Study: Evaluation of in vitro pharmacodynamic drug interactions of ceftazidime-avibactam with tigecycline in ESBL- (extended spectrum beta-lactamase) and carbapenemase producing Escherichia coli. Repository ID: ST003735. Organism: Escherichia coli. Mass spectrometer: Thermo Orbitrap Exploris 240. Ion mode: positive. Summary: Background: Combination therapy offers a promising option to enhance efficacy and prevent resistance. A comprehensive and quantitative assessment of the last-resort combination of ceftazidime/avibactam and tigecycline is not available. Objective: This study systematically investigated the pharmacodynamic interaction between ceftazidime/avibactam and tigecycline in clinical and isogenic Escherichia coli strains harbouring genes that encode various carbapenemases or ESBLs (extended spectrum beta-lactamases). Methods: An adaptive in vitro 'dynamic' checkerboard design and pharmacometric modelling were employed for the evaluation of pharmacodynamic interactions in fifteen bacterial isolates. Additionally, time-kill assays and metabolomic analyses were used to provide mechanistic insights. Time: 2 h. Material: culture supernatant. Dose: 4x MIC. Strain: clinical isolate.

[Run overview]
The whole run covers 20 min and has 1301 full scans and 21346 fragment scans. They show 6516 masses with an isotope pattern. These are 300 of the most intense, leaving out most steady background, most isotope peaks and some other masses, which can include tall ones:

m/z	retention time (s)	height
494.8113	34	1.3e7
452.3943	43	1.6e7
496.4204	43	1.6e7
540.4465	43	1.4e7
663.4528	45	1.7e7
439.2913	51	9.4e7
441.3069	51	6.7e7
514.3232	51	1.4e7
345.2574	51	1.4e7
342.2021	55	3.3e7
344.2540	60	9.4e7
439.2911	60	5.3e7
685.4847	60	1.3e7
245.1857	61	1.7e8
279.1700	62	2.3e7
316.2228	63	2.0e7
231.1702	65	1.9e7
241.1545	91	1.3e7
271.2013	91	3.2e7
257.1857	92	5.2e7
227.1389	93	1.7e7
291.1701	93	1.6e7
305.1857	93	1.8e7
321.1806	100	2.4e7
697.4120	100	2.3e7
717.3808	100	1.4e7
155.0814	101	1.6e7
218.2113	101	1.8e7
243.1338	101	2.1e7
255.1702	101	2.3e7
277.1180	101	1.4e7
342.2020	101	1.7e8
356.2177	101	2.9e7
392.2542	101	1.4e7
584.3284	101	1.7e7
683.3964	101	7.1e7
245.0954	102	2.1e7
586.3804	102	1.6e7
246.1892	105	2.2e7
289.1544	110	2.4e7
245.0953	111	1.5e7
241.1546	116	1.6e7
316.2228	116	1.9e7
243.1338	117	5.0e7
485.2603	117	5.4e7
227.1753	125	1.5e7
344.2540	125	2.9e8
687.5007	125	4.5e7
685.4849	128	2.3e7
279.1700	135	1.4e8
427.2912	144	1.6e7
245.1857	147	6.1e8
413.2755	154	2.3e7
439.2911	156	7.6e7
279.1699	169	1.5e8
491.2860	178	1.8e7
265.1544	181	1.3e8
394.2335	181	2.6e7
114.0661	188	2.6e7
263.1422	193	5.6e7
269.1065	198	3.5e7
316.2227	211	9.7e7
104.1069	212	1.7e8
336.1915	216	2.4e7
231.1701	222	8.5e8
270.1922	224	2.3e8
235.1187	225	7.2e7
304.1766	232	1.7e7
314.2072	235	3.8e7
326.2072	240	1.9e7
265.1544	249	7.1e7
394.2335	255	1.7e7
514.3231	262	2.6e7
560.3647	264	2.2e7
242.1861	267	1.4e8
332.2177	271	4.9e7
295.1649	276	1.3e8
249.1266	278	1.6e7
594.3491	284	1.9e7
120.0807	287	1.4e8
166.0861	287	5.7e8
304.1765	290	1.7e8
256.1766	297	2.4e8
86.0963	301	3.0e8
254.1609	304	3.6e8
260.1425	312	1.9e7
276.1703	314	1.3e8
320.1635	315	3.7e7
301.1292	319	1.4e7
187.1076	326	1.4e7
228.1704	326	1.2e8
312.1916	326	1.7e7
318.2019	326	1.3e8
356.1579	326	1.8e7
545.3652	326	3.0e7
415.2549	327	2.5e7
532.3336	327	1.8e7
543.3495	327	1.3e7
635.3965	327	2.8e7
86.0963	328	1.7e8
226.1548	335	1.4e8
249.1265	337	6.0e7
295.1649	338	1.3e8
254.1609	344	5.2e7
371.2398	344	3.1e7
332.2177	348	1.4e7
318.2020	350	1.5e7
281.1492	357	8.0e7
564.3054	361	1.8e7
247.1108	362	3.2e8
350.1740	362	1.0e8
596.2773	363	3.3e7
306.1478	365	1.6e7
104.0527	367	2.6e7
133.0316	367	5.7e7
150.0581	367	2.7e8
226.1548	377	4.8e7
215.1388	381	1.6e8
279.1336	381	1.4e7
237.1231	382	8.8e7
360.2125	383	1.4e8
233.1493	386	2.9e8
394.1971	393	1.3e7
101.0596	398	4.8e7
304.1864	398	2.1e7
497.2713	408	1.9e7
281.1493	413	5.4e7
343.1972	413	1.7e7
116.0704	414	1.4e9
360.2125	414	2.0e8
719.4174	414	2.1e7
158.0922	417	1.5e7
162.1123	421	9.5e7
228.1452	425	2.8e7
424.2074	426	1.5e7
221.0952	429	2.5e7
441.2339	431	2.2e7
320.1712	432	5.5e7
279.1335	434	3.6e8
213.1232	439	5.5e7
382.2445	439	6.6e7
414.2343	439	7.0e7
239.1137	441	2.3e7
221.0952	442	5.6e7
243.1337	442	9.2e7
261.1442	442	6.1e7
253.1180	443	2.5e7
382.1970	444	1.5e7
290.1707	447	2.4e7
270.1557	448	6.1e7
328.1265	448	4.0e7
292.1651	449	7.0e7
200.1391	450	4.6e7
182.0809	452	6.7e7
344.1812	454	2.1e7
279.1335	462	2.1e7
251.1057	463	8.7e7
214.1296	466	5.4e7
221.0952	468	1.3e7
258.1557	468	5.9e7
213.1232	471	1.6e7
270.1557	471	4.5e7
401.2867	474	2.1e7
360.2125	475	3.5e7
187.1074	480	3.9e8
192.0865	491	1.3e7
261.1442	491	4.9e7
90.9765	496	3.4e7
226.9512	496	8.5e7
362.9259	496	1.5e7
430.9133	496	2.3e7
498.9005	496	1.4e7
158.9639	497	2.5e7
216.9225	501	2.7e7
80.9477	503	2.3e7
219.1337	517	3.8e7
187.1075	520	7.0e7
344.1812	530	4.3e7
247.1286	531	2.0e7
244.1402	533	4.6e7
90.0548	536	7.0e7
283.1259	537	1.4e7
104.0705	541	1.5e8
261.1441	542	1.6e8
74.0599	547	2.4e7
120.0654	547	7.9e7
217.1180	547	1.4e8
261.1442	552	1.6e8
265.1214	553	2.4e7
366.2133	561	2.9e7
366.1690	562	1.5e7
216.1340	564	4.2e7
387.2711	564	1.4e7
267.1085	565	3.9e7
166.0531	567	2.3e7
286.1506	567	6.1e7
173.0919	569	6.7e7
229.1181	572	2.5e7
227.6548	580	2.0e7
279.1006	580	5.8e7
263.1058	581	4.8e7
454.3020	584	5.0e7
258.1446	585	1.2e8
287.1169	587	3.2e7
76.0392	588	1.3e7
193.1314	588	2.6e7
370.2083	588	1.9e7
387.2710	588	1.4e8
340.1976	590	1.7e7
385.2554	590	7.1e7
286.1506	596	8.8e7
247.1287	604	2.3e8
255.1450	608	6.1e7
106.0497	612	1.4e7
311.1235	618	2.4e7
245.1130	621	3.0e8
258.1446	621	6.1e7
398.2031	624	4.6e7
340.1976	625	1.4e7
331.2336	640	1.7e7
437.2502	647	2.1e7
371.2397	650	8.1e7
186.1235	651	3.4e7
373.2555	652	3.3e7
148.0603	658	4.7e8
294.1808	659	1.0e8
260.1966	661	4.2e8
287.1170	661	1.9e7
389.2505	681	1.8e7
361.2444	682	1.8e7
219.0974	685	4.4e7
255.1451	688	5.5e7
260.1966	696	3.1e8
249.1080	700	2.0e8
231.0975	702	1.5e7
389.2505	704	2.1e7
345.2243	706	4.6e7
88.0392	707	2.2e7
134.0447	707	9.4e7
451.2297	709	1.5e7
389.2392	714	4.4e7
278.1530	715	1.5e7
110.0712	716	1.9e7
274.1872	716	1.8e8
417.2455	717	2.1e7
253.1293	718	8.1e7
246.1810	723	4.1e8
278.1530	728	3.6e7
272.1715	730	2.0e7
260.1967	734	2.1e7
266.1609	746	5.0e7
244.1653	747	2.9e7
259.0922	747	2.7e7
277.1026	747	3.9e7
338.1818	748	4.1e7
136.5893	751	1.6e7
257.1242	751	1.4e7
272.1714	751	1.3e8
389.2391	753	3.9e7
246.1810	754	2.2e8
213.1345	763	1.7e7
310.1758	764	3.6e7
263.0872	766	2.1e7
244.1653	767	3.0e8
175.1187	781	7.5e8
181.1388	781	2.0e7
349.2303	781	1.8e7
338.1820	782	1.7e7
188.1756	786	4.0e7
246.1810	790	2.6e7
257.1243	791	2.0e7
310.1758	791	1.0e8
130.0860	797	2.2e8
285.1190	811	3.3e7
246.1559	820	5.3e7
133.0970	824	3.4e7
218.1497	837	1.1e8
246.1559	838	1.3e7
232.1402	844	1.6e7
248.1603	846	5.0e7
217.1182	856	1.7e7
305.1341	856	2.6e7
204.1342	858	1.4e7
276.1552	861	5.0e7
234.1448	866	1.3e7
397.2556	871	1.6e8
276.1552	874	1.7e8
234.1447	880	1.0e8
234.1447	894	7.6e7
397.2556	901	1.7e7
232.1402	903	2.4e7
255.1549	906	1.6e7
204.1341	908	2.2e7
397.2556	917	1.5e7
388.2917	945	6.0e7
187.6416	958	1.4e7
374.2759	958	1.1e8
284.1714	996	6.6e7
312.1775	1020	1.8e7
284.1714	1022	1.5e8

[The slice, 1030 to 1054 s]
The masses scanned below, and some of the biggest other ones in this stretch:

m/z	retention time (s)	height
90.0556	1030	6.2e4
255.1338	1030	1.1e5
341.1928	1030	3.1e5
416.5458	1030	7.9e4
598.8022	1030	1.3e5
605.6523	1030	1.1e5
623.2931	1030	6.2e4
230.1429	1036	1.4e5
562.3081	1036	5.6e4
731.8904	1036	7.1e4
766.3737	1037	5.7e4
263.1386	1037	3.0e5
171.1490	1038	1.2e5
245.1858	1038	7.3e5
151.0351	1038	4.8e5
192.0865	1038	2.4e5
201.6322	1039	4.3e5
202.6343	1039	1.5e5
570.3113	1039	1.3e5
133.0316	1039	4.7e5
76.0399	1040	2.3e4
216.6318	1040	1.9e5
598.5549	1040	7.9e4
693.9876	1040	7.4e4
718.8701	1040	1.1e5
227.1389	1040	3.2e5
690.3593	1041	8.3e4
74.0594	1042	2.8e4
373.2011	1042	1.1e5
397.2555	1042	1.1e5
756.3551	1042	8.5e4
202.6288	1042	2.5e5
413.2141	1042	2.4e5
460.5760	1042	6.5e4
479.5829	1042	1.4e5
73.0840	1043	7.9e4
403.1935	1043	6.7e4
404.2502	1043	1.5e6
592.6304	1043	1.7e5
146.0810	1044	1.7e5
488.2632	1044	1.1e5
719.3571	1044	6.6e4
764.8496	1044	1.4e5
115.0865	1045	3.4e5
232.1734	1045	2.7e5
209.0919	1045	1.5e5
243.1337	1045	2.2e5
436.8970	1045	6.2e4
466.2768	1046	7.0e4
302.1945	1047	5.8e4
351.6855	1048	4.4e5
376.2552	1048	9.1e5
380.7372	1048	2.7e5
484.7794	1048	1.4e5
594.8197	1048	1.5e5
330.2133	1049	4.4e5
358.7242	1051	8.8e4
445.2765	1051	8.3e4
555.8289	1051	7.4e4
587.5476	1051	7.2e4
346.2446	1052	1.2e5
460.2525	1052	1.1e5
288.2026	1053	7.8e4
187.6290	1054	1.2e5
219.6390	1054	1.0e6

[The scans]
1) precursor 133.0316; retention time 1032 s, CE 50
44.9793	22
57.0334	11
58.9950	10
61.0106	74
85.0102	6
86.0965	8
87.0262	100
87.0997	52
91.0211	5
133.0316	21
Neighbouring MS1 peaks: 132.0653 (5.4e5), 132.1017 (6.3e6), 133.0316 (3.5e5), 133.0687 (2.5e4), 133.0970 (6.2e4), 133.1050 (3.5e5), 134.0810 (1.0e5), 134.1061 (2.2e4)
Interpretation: Neutral losses: CH2O2 to 87.0262. Likely formula C5H8O2S ([M+H]+, ion C5H9O2S+). Confidence 0.72. The spectrum may be mixed.
Possible structures for C5H8O2S [M+H]+ (probability):
- 19% 3-methylsulfanyloxolan-2-one, CSC1CCOC1=O
- 81% other

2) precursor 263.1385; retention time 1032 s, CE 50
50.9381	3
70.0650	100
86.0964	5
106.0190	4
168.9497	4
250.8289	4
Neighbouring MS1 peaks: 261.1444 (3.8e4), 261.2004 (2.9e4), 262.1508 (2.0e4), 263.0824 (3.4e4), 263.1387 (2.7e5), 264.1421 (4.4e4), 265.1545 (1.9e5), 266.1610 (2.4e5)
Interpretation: Likely formula C14H18N2O3 ([M+H]+, ion C14H19N2O3+). A better scan would help confirm this. Confidence 0.76.

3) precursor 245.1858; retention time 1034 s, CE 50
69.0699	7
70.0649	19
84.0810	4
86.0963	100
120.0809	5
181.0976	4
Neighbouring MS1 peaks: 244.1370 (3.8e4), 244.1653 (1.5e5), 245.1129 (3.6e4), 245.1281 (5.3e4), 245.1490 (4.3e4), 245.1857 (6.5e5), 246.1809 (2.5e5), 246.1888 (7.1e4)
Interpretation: [M+H]+ of C12H24N2O3; a weak lead is H-Leu-Ile-OH, CCC(C)C(NC(=O)C(N)CC(C)C)C(=O)O or something close to it. Confidence 0.58. Class: Carboxylic acids and derivatives.

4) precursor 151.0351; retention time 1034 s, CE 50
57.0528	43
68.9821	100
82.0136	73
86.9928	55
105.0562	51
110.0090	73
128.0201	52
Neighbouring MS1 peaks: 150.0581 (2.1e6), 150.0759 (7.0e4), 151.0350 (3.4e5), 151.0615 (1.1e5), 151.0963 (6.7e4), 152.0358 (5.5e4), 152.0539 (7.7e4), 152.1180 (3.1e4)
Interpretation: Likely magnesium adduct ion: MgC5H7N2O2+. Confidence 0.72.

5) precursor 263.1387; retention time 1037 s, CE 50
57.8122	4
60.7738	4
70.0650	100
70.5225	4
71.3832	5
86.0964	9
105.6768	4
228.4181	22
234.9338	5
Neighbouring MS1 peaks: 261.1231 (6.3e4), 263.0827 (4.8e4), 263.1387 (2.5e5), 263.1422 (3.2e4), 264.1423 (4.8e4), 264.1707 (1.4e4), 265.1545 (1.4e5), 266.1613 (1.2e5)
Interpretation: Best ion formula, uncertain: C14H19N2O3+. Confidence 0.71.
Possible structures for C14H18N2O3 [M+H]+ (probability):
- 25% Prolylyphenylalanine, O=C(O)C(Cc1ccccc1)NC(=O)C1CCCN1
- 75% other

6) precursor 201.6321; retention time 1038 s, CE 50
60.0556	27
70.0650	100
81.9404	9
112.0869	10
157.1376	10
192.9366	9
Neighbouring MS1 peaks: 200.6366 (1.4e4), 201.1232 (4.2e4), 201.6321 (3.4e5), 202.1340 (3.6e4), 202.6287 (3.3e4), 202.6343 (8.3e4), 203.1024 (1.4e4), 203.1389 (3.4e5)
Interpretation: No formula scored well. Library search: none.

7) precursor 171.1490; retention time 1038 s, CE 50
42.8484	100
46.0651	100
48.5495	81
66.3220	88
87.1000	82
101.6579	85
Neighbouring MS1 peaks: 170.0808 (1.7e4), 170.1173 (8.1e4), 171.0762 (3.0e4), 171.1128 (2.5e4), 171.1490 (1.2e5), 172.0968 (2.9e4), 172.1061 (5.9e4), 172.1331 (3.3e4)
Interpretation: Composition C9H19N2O+; not identified further. A better scan would help confirm this. Much of the strong signal is not assigned to this ion.

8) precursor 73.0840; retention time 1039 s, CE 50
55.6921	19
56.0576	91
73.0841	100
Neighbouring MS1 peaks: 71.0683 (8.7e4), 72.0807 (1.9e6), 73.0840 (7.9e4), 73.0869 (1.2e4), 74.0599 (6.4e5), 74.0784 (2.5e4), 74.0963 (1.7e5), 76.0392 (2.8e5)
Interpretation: Neutral losses: NH3 to 56.0576. Composition C4H10N+; not identified further. The selected precursor is its M+1 isotope peak.

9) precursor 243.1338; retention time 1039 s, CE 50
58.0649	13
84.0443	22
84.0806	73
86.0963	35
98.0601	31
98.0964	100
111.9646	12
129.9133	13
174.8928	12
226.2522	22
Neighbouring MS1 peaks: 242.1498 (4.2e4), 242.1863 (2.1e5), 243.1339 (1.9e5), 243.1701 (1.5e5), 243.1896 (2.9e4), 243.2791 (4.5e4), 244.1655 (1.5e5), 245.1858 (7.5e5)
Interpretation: Assigned product ions: 98.0964 C6H12N+, 98.0601 C5H8NO+, 86.0963 C5H12N+, 84.0806 C5H10N+, 84.0443 C4H6NO+, 58.0649 C3H8N+. Best ion formula, uncertain: C11H19N2O4+. Confidence 0.88. The spectrum may be mixed.

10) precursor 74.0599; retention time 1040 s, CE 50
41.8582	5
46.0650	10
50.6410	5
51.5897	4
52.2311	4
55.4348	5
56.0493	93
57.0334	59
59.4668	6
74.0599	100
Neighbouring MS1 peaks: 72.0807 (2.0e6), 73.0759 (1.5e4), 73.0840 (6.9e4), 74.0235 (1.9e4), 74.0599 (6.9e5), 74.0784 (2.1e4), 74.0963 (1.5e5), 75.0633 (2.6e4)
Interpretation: Neutral losses: NH3 to 57.0334, H2O to 56.0493, CO to 46.0650. Likely formula C3H7NO ([M+H]+, ion C3H8NO+). Confidence 0.89.
Possible structures for C3H7NO [M+H]+ (probability):
- 39% Aminoacetone, CC(=O)CN
- 9% Propanamide, CCC(N)=O
- 3% 2-aminoprop-2-en-1-ol, C=C(N)CO
- 49% other

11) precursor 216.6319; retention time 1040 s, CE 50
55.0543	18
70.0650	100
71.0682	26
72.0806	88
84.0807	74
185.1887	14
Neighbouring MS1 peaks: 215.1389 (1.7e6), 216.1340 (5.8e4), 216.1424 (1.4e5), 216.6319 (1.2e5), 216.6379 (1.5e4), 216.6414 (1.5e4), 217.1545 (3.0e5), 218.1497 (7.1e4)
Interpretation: No formula scored well. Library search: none. The spectrum may be mixed.

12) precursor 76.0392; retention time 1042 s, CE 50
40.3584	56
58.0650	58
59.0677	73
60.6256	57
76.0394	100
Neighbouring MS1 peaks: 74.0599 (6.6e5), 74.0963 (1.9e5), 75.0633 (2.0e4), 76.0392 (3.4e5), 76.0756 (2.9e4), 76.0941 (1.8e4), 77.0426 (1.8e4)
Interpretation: Best ion formula, uncertain: C2H6NO2+. Much of the strong signal is not assigned to this ion.

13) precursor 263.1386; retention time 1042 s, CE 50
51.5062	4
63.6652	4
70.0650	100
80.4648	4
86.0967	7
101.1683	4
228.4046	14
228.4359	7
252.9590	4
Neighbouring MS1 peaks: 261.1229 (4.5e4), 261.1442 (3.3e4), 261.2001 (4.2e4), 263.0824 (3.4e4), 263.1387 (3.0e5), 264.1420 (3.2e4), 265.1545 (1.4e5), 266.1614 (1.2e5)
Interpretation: Best ion formula, uncertain: C14H19N2O3+. Confidence 0.51.
Possible structures for C14H18N2O3 [M+H]+ (probability):
- 29% Prolylyphenylalanine, O=C(O)C(Cc1ccccc1)NC(=O)C1CCCN1
- 71% other

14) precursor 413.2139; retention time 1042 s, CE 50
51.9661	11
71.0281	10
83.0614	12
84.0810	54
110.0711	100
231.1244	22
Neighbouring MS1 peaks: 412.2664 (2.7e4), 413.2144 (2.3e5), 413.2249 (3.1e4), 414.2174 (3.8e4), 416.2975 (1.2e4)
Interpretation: Fragments: 231.1244 C12H15N4O+, 110.0711 C5H8N3+, 84.0810 C5H10N+. Likely formula C17H28N6O6 ([M+H]+, ion C17H29N6O6+). Confidence 0.98. Class: Polypeptides.
Possible structures for C17H28N6O6 [M+H]+ (probability):
- 46% NCCCCC(N)C(=O)NC(Cc1cnc[nH]1)C(=O)NC(CCC(=O)O)C(=O)O
- 54% other

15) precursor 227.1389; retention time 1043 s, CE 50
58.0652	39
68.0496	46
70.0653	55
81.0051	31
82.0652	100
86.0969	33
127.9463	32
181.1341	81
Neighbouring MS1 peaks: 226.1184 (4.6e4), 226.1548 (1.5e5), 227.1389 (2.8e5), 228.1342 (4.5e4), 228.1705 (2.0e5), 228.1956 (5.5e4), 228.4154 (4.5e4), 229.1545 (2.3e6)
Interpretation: Neutral losses: CH2O2 to 181.1341. Likely formula C11H18N2O3 ([M+H]+, ion C11H19N2O3+). Confidence 0.90. Class: Carboxylic acids and derivatives.

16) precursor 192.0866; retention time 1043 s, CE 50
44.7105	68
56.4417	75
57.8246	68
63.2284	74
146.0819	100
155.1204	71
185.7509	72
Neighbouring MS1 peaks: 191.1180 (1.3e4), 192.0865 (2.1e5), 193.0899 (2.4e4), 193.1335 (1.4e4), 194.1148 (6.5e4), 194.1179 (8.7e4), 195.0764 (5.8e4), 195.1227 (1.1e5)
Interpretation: Neutral losses: CH2O2 to 146.0819. Composition C7H14NO5+; not identified further. A better scan would help confirm this. Much of the strong signal is not assigned to this ion.

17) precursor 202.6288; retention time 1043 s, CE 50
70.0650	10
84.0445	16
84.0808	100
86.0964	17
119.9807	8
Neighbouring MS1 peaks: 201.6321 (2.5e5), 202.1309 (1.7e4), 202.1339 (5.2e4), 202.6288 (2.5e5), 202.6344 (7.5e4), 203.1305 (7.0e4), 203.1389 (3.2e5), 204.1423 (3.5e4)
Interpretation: No formula scored well. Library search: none.

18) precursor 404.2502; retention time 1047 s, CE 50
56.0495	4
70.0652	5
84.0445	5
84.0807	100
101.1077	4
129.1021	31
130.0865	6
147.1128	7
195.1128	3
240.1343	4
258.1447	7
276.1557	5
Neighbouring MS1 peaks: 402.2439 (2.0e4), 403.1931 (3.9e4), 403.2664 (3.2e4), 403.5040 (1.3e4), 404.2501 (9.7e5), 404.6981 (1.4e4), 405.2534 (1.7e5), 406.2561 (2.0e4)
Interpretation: [M+H]+ of C17H33N5O6; a weak lead is lysylglutamyllysine, NCCCCC(N)C(=O)NC(CCC(=O)O)C(=O)NC(CCCCN)C(=O)O or something close to it. Confidence 0.66. Class: Polypeptides.

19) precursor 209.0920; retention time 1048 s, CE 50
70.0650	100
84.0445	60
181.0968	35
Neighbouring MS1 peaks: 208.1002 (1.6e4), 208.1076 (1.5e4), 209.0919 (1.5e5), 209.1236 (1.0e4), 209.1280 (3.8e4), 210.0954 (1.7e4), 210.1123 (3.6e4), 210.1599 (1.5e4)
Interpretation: Neutral losses: CO to 181.0968. Composition C10H13N2O3+; not identified further. Confidence 1.00. Class: Carboxylic acids and derivatives.
Possible structures (probability):
- 21% 1,7-diazatricyclo[7.3.0.03,7]dodecane-2,6,8-trione, O=C1C2CCC(=O)N2C(=O)C2CCCN12 as [M+H]+
- 10% Cyclo(Pro-Glu), O=C(O)CCC1NC(=O)C2CCCN2C1=O as [M+H-H2O]+
- 6% PyroGlu-Pro, O=C1CCC(C(=O)N2CCCC2C(=O)O)N1 as [M+H-H2O]+
- 63% other

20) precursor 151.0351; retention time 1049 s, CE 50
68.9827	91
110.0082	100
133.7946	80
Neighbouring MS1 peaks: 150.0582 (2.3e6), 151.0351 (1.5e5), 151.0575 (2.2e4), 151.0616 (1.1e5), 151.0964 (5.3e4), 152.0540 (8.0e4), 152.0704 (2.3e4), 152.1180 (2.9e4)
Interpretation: Likely magnesium adduct ion: MgC5H7N2O2+. A better scan would help confirm this. Confidence 0.82. The spectrum may be mixed.

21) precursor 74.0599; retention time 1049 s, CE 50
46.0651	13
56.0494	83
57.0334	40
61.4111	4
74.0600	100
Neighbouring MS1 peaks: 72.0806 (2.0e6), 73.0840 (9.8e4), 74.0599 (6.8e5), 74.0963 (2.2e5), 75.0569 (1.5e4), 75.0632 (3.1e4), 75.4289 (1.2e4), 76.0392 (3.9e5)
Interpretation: Neutral losses: NH3 to 57.0334, H2O to 56.0494, CO to 46.0651. Assigned ions: 57.0334 C3H5O+, 56.0494 C3H6N+, 46.0651 C2H8N+. Likely formula C3H7NO ([M+H]+, ion C3H8NO+). Confidence 0.89.
Possible structures for C3H7NO [M+H]+ (probability):
- 39% Aminoacetone, CC(=O)CN
- 9% Propanamide, CCC(N)=O
- 3% 2-aminoprop-2-en-1-ol, C=C(N)CO
- 49% other

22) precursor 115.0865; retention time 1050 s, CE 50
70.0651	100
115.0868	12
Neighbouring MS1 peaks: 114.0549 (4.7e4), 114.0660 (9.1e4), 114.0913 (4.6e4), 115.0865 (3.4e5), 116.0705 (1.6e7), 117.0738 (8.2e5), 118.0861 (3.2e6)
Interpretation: Neutral losses: CH3NO to 70.0651. Likely formula C5H10N2O ([M+H]+, ion C5H11N2O+). Confidence 0.78. Class: Carboxylic acids and derivatives. A better scan would help confirm this.
Possible structures for C5H10N2O [M+H]+ (probability):
- 29% prolinamide, NC(=O)C1CCCN1
- 71% other

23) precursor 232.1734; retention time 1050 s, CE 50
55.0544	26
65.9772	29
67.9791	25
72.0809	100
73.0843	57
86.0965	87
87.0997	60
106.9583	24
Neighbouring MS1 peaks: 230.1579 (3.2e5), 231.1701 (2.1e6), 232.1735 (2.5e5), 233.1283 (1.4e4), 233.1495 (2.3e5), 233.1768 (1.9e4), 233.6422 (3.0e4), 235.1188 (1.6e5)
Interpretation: [M+H]+ of C11H22N2O3; a weak lead is ValylIsoleucine, CCC(C)C(NC(=O)C(N)C(C)C)C(=O)O or something close to it. Confidence 0.51. Class: Carboxylic acids and derivatives. The selected precursor is its M+1 isotope peak.

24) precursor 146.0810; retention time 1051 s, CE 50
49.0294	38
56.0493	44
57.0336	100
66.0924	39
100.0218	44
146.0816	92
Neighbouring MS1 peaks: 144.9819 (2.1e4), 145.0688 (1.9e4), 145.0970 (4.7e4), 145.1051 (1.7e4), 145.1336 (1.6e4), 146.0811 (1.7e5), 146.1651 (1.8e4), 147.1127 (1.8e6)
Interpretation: Likely formula C6H11NO3 ([M+H]+, ion C6H12NO3+). Confidence 0.75.

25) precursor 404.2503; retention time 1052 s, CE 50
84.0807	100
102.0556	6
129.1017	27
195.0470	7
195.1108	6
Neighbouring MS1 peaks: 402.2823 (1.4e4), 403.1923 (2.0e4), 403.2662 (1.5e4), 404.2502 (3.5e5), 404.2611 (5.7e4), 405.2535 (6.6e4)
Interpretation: [M+H]+ of C17H33N5O6; a weak lead is lysylglutamyllysine, NCCCCC(N)C(=O)NC(CCC(=O)O)C(=O)NC(CCCCN)C(=O)O or something close to it. A better scan would help confirm this. Confidence 0.60.

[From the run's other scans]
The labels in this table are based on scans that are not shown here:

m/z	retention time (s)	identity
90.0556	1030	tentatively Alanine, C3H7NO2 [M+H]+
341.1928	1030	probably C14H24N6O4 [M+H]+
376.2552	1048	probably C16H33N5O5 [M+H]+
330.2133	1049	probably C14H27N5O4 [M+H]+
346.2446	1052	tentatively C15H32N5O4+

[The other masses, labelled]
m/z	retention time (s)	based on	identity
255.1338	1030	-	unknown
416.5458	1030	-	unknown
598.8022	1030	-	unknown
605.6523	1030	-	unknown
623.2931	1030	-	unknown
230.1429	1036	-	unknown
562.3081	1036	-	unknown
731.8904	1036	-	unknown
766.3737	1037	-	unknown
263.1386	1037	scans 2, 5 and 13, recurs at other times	probably C14H18N2O3 [M+H]+ (perhaps background, or a peak's tail)
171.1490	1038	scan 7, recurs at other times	probably C9H19N2O+ (the spectrum may be mixed) (perhaps background, or a peak's tail)
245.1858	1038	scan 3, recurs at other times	tentatively H-Leu-Ile-OH or an isomer, C12H24N2O3 [M+H]+ (perhaps background, or a peak's tail)
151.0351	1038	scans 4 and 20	probably a magnesium adduct ion
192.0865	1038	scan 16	probably C7H14NO5+ (the spectrum may be mixed)
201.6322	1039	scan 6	unknown
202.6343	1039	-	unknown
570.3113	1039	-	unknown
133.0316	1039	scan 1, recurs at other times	probably C5H8O2S [M+H]+ (the spectrum may be mixed) (perhaps background, or a peak's tail)
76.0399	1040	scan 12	tentatively C2H6NO2+ (the spectrum may be mixed)
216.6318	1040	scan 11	unknown
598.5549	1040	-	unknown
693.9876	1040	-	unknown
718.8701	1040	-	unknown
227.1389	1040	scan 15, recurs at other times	probably C11H18N2O3 [M+H]+ (perhaps background, or a peak's tail)
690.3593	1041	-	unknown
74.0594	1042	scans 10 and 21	probably C3H7NO [M+H]+
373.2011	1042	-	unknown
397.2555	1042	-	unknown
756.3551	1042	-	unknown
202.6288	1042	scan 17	unknown
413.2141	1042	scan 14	probably C17H28N6O6 [M+H]+
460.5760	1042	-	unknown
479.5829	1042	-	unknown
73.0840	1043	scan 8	perhaps an isotope peak of C4H10N+
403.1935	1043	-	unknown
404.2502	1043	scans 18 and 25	tentatively lysylglutamyllysine or an isomer, C17H33N5O6 [M+H]+
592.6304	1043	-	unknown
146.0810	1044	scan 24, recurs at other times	probably C6H11NO3 [M+H]+ (perhaps background, or a peak's tail)
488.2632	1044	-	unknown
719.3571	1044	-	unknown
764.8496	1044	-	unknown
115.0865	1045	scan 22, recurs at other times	probably C5H10N2O [M+H]+ (perhaps background, or a peak's tail)
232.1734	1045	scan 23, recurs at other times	perhaps an isotope peak of C11H23N2O3+ (perhaps background, or a peak's tail)
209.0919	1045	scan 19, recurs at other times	C10H13N2O3+ (perhaps background, or a peak's tail)
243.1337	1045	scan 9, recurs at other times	tentatively C11H19N2O4+ (the spectrum may be mixed) (perhaps background, or a peak's tail)
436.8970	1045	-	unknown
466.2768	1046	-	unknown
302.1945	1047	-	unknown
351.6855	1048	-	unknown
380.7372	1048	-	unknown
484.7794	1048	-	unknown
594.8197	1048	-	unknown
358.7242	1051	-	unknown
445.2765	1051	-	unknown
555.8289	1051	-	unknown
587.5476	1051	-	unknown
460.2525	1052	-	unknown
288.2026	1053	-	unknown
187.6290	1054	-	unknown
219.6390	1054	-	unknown